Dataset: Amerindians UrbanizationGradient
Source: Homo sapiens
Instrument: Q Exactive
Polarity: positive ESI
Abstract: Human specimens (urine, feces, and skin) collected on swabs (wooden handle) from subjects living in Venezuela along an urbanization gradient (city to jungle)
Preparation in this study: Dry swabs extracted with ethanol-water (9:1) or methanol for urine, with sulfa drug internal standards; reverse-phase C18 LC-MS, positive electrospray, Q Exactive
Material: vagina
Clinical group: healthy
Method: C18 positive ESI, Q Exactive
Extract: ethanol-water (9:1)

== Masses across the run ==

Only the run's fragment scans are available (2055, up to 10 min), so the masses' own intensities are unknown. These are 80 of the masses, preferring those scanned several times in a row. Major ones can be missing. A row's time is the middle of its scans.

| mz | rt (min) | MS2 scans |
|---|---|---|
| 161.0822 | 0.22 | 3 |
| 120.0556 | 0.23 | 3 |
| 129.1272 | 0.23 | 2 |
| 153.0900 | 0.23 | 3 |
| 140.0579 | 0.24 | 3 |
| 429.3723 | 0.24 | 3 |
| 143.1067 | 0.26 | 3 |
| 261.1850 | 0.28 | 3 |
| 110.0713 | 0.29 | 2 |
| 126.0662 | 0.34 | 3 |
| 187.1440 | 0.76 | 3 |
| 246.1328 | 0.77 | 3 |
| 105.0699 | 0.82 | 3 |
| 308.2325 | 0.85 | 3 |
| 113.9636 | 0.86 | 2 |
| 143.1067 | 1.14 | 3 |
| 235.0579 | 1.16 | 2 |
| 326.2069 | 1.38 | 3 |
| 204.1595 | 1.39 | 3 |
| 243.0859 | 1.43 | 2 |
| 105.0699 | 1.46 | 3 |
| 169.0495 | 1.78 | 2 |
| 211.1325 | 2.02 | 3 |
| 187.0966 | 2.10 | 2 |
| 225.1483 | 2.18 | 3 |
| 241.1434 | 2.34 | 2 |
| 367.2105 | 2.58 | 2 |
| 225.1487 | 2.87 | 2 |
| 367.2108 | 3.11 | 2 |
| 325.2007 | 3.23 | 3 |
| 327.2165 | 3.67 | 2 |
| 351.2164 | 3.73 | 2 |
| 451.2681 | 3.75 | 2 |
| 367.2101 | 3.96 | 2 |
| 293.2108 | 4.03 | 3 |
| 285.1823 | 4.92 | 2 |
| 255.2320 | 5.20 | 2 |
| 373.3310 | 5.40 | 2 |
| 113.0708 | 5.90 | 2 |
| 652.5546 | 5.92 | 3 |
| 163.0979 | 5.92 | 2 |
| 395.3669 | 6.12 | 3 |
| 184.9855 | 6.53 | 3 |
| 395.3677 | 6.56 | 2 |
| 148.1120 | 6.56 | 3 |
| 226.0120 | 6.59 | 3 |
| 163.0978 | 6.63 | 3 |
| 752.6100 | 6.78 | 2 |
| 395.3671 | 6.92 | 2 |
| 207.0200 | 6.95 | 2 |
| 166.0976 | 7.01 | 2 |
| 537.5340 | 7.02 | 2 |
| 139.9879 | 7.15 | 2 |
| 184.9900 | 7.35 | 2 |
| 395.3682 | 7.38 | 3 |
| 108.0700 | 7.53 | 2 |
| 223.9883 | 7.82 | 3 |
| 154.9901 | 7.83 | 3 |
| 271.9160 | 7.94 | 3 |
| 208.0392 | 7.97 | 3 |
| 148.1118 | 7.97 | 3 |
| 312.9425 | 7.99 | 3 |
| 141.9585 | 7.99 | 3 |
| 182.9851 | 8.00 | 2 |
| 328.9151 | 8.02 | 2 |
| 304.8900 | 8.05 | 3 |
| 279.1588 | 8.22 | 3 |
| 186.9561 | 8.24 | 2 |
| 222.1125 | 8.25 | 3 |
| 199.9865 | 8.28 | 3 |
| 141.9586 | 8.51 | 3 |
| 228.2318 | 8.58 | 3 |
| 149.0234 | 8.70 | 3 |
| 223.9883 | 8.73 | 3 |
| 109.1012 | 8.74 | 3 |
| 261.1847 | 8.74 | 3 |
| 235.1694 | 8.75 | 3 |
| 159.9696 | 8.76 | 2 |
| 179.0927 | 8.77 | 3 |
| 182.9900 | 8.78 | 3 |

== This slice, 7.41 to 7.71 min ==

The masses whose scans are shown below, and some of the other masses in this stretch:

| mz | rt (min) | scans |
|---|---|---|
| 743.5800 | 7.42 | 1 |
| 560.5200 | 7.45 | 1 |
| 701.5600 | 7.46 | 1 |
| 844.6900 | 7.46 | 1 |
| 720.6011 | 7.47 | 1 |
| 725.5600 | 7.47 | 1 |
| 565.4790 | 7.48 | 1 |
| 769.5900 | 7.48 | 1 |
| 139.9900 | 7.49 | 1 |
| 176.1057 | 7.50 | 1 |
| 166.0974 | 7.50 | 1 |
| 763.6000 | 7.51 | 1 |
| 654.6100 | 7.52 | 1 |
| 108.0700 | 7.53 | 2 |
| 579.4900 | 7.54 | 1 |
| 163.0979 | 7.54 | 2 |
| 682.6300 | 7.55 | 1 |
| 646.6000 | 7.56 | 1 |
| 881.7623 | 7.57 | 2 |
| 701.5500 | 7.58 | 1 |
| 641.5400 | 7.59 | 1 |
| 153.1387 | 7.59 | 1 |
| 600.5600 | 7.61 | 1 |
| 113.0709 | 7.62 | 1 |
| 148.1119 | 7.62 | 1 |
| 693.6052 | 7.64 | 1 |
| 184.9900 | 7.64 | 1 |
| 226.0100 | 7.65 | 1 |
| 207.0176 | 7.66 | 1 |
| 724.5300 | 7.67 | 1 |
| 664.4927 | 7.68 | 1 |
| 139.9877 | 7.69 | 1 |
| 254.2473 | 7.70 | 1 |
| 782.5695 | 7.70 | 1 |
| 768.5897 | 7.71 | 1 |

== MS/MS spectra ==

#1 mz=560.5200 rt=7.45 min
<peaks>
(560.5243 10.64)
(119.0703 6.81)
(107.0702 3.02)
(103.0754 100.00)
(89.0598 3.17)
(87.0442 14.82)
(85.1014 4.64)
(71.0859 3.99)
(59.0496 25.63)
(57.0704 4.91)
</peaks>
Small ions: 119.0703 C5H11O3+, 87.0442 C4H7O2+, 59.0496 C3H7O+. Formula: undetermined. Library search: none.

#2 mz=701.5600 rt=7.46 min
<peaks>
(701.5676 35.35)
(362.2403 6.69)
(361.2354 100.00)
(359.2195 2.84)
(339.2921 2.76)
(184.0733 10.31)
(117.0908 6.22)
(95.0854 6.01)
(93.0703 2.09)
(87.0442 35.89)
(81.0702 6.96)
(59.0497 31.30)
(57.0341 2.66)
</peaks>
Small ions: 95.0854 C7H11+, 87.0442 C4H7O2+, 81.0702 C6H9+, 59.0497 C3H7O+. Tentative formulas, best first: C39H78N2O6P+, score 0.35. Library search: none.

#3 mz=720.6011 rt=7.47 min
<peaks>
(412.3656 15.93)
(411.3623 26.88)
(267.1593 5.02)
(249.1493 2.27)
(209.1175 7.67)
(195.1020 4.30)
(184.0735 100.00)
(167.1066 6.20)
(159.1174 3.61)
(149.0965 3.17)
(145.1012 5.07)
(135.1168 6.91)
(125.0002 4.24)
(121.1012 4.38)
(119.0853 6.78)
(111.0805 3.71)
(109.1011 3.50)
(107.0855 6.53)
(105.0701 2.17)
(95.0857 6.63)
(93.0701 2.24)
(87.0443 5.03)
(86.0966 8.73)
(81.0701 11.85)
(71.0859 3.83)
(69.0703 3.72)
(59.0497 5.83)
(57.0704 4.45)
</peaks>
Small ions: 145.1012 C11H13+, 135.1168 C10H15+, 119.0853 C9H11+, 107.0855 C8H11+, 95.0857 C7H11+, 87.0443 C4H7O2+, 86.0966 C5H12N+, 81.0701 C6H9+, 59.0497 C3H7O+. Tentative formulas, best first: C39H83N3O6P+, score 0.16. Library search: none.

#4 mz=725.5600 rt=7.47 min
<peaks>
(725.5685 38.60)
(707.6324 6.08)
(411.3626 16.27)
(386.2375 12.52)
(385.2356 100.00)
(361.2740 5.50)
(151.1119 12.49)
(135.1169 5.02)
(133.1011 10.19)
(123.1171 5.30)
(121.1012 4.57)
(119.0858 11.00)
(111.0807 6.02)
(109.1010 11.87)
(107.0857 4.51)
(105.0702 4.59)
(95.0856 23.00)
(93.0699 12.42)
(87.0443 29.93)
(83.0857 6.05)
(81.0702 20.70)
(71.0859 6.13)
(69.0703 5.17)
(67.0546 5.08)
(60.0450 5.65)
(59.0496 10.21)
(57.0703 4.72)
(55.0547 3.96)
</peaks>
Small ions: 135.1169 C10H15+, 123.1171 C9H15+, 119.0858 C9H11+, 111.0807 C7H11O+, 109.1010 C8H13+, 95.0856 C7H11+, 93.0699 C7H9+, 87.0443 C4H7O2+, 83.0857 C6H11+, 81.0702 C6H9+, 71.0859 C5H11+, 69.0703 C5H9+, 67.0546 C5H7+, 60.0450 C2H6NO+, 59.0496 C3H7O+. Tentative formulas, best first: C41H78N2O6P+, score 0.22. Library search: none.

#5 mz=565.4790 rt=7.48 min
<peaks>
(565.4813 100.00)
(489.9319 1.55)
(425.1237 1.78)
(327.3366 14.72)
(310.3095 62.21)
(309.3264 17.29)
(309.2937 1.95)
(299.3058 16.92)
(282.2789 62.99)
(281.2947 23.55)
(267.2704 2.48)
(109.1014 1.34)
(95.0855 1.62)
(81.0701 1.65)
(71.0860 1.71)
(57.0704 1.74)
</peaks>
Tentative formulas, best first: C30H65N2O7+, score 0.27. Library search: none.

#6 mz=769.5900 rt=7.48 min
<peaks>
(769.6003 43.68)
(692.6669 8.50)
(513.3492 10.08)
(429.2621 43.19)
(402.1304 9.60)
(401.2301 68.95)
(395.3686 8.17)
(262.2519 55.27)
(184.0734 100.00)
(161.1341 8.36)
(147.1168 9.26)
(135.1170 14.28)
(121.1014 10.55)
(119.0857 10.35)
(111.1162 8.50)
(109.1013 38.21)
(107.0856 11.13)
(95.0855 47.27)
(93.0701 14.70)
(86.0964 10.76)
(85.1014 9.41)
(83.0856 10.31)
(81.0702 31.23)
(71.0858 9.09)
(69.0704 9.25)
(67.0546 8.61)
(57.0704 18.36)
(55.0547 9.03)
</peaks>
Small ions: 147.1168 C11H15+, 135.1170 C10H15+, 119.0857 C9H11+, 111.1162 C8H15+, 109.1013 C8H13+, 107.0856 C8H11+, 95.0855 C7H11+, 93.0701 C7H9+, 86.0964 C5H12N+, 85.1014 C6H13+, 83.0856 C6H11+, 81.0702 C6H9+, 71.0858 C5H11+, 69.0704 C5H9+, 67.0546 C5H7+, 57.0704 C4H9+, 55.0547 C4H7+. Formula: undetermined. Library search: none.

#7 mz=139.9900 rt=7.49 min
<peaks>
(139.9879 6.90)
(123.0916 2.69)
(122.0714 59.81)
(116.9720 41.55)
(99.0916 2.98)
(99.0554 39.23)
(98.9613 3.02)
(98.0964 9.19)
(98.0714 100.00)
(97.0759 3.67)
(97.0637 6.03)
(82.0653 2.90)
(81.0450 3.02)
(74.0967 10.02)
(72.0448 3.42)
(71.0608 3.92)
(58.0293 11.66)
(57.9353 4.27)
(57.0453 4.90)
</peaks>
Formula: undetermined. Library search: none.

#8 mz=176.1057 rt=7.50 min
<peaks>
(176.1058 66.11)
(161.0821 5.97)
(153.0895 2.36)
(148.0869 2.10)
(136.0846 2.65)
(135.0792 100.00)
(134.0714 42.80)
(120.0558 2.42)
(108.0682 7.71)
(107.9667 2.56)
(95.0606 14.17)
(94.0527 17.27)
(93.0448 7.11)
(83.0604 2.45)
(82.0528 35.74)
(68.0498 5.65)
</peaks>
Small ions: 68.0498 C4H6N+. Formula: undetermined. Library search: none.

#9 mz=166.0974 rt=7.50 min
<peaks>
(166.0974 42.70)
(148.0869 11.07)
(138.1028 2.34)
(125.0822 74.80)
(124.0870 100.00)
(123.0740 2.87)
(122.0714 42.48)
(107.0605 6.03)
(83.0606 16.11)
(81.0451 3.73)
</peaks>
Likely formula C8H11N3O ([M+H]+, ion C8H12N3O+).
Chance of each structure for C8H11N3O [M+H]+: 0.05 N-[(2-methylpyrimidin-4-yl)methyl]acetamide, CC(=O)NCc1ccnc(C)n1 | 0.05 CC(=O)Cc1cnc(C)nc1N (in silico) | 0.03 Cc1ncc(CCC=O)c(N)n1 (in silico) | 0.87 none of these
Annotated peaks: 166.0974 C8H12N3O+ (precursor) | 148.0869 C8H10N3+ | 124.0870 C6H10N3+ | 122.0714 C6H8N3+ | 107.0605 C6H7N2+ | 83.0606 C4H7N2+

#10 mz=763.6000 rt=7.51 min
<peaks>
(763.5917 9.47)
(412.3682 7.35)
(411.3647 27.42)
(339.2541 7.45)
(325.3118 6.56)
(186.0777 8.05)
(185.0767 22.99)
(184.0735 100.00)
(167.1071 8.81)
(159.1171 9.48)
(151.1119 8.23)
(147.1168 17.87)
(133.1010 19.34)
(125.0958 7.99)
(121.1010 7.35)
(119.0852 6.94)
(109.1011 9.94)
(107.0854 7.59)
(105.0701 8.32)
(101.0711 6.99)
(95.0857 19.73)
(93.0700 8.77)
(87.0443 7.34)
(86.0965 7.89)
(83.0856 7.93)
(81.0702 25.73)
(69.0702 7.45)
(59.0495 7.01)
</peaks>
Small ions: 159.1171 C12H15+, 147.1168 C11H15+, 119.0852 C9H11+, 109.1011 C8H13+, 107.0854 C8H11+, 105.0701 C8H9+, 101.0711 C4H9N2O+, 95.0857 C7H11+, 93.0700 C7H9+, 87.0443 C4H7O2+, 86.0965 C5H12N+, 83.0856 C6H11+, 81.0702 C6H9+, 69.0702 C5H9+, 59.0495 C3H7O+. Formula: undetermined. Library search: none.

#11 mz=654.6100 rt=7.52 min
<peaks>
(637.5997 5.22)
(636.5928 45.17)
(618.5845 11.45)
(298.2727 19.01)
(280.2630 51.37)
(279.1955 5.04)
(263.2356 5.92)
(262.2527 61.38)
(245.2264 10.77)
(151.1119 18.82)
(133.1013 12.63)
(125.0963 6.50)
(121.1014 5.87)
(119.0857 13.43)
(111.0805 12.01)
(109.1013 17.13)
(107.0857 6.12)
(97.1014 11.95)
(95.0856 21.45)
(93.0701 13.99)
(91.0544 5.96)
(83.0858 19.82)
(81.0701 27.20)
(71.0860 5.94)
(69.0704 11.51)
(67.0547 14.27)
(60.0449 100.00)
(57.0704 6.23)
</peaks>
Small ions: 119.0857 C9H11+, 109.1013 C8H13+, 107.0857 C8H11+, 97.1014 C7H13+, 95.0856 C7H11+, 93.0701 C7H9+, 91.0544 C7H7+, 83.0858 C6H11+, 81.0701 C6H9+, 71.0860 C5H11+, 69.0704 C5H9+, 67.0547 C5H7+, 60.0449 C2H6NO+, 57.0704 C4H9+. Formula: undetermined. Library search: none.

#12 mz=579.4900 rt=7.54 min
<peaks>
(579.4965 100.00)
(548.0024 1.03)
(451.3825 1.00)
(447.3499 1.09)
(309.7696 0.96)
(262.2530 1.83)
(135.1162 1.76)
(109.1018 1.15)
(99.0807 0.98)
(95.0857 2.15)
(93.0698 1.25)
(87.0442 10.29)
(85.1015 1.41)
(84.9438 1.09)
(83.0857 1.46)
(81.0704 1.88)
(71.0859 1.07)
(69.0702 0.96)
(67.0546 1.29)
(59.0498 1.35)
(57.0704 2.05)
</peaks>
Small ions: 135.1162 C10H15+, 109.1018 C8H13+, 99.0807 C6H11O+, 95.0857 C7H11+, 93.0698 C7H9+, 87.0442 C4H7O2+, 85.1015 C6H13+, 83.0857 C6H11+, 81.0704 C6H9+, 71.0859 C5H11+, 69.0702 C5H9+, 67.0546 C5H7+, 59.0498 C3H7O+, 57.0704 C4H9+. Tentative formulas, best first: C38H63N2O2+, score 0.22. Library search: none.

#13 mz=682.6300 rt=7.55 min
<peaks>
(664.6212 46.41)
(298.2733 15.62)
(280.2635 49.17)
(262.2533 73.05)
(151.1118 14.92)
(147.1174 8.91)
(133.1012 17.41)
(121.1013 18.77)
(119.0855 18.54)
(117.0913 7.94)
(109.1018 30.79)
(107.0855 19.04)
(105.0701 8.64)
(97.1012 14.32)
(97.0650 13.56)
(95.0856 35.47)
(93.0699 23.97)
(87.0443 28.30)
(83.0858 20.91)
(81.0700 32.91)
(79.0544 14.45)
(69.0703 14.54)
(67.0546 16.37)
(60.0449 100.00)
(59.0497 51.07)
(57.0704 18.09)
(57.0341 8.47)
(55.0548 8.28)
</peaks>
Likely formula C42H83NO5 ([M+H]+, ion C42H84NO5+).
Annotated peaks: 664.6212 C42H82NO4+ | 298.2733 C18H36NO2+ | 280.2635 C18H34NO+ | 262.2533 C18H32N+ | 151.1118 C10H15O+ | 147.1174 C11H15+ | 119.0855 C9H11+ | 117.0913 C6H13O2+ | 109.1018 C8H13+ | 107.0855 C8H11+ | 105.0701 C8H9+ | 97.1012 C7H13+ | 97.0650 C6H9O+ | 95.0856 C7H11+ | 93.0699 C7H9+ | 87.0443 C4H7O2+ | 83.0858 C6H11+ | 81.0700 C6H9+ | 79.0544 C6H7+ | 69.0703 C5H9+ | 67.0546 C5H7+ | 60.0449 C2H6NO+ | 59.0497 C3H7O+ | 57.0704 C4H9+ | 57.0341 C3H5O+ | 55.0548 C4H7+

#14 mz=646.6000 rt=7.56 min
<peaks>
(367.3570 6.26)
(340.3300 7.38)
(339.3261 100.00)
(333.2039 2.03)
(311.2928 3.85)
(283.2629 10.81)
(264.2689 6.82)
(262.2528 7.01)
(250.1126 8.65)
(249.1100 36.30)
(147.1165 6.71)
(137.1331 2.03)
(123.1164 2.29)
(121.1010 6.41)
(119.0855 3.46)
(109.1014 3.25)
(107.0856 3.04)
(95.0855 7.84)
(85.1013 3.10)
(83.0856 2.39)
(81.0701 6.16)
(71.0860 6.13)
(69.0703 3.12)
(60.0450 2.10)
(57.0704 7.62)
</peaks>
Small ions: 147.1165 C11H15+, 95.0855 C7H11+, 81.0701 C6H9+, 71.0860 C5H11+, 57.0704 C4H9+. Formula: undetermined. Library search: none.

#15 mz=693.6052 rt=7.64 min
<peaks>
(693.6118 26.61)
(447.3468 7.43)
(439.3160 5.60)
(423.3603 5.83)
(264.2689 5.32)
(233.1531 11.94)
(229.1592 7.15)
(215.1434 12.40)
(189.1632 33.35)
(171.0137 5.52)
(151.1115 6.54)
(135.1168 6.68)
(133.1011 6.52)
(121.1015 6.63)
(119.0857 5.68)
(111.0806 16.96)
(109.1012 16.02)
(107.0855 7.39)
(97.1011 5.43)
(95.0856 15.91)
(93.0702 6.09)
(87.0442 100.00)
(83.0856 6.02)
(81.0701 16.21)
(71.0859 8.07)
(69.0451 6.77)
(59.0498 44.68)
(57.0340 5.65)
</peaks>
Tentative composition C43H81O6+. Another ion of the same compound would help confirm this.
Annotated peaks: 693.6118 C43H81O6+ (precursor) | 233.1531 C15H21O2+ | 229.1592 C16H21O+ | 215.1434 C15H19O+ | 189.1632 C14H21+ | 151.1115 C10H15O+ | 135.1168 C10H15+ | 119.0857 C9H11+ | 111.0806 C7H11O+ | 109.1012 C8H13+ | 107.0855 C8H11+ | 97.1011 C7H13+ | 95.0856 C7H11+ | 93.0702 C7H9+ | 87.0442 C4H7O2+ | 83.0856 C6H11+ | 81.0701 C6H9+ | 71.0859 C5H11+ | 59.0498 C3H7O+ | 57.0340 C3H5O+

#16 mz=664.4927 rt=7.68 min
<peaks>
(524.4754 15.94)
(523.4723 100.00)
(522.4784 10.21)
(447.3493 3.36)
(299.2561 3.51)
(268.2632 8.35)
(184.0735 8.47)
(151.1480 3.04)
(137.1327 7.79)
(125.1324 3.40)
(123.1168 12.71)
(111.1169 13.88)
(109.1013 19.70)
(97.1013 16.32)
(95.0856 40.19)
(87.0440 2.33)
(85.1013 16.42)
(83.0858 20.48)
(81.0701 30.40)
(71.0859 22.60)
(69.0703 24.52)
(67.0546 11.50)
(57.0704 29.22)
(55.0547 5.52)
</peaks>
The ion is C35H71NO8P+. Likely class: Glycerophospholipids.
Annotated peaks: 523.4723 C33H63O4+ | 268.2632 C17H34NO+ | 184.0735 C5H15NO4P+ | 137.1327 C10H17+ | 123.1168 C9H15+ | 111.1169 C8H15+ | 109.1013 C8H13+ | 97.1013 C7H13+ | 95.0856 C7H11+ | 85.1013 C6H13+ | 83.0858 C6H11+ | 81.0701 C6H9+ | 71.0859 C5H11+ | 69.0703 C5H9+ | 67.0546 C5H7+ | 57.0704 C4H9+ | 55.0547 C4H7+

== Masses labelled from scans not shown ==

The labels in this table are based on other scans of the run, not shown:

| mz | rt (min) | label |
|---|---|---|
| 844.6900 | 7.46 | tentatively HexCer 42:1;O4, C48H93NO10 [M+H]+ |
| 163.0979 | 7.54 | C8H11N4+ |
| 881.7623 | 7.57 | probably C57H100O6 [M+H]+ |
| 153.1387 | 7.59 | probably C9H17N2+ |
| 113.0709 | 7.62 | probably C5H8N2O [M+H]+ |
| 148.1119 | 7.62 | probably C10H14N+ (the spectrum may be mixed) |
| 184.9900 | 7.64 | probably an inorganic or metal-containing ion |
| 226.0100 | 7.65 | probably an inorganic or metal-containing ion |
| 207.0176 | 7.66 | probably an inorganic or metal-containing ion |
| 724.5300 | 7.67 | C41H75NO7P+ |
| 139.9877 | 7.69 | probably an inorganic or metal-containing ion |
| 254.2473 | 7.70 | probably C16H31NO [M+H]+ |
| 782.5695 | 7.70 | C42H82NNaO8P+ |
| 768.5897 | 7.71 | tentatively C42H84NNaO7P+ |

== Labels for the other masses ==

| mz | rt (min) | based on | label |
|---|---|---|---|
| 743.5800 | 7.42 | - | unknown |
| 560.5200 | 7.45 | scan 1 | unknown |
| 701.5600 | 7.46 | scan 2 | unknown |
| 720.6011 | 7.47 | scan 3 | unknown |
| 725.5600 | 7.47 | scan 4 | unknown |
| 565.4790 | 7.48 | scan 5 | unknown |
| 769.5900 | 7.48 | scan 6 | unknown |
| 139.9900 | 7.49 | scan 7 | unknown |
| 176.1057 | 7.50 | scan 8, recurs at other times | unknown (perhaps background, or a peak's tail) |
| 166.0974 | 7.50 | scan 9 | probably C8H11N3O [M+H]+ |
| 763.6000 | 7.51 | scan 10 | unknown |
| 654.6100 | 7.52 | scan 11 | unknown |
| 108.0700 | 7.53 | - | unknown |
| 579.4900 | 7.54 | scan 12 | unknown |
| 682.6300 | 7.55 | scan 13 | probably C42H83NO5 [M+H]+ |
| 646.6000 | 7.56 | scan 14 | unknown |
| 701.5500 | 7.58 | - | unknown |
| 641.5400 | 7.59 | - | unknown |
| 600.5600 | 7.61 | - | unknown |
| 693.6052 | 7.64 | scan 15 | tentatively C43H81O6+ |
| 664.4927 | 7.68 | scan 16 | C35H71NO8P+ |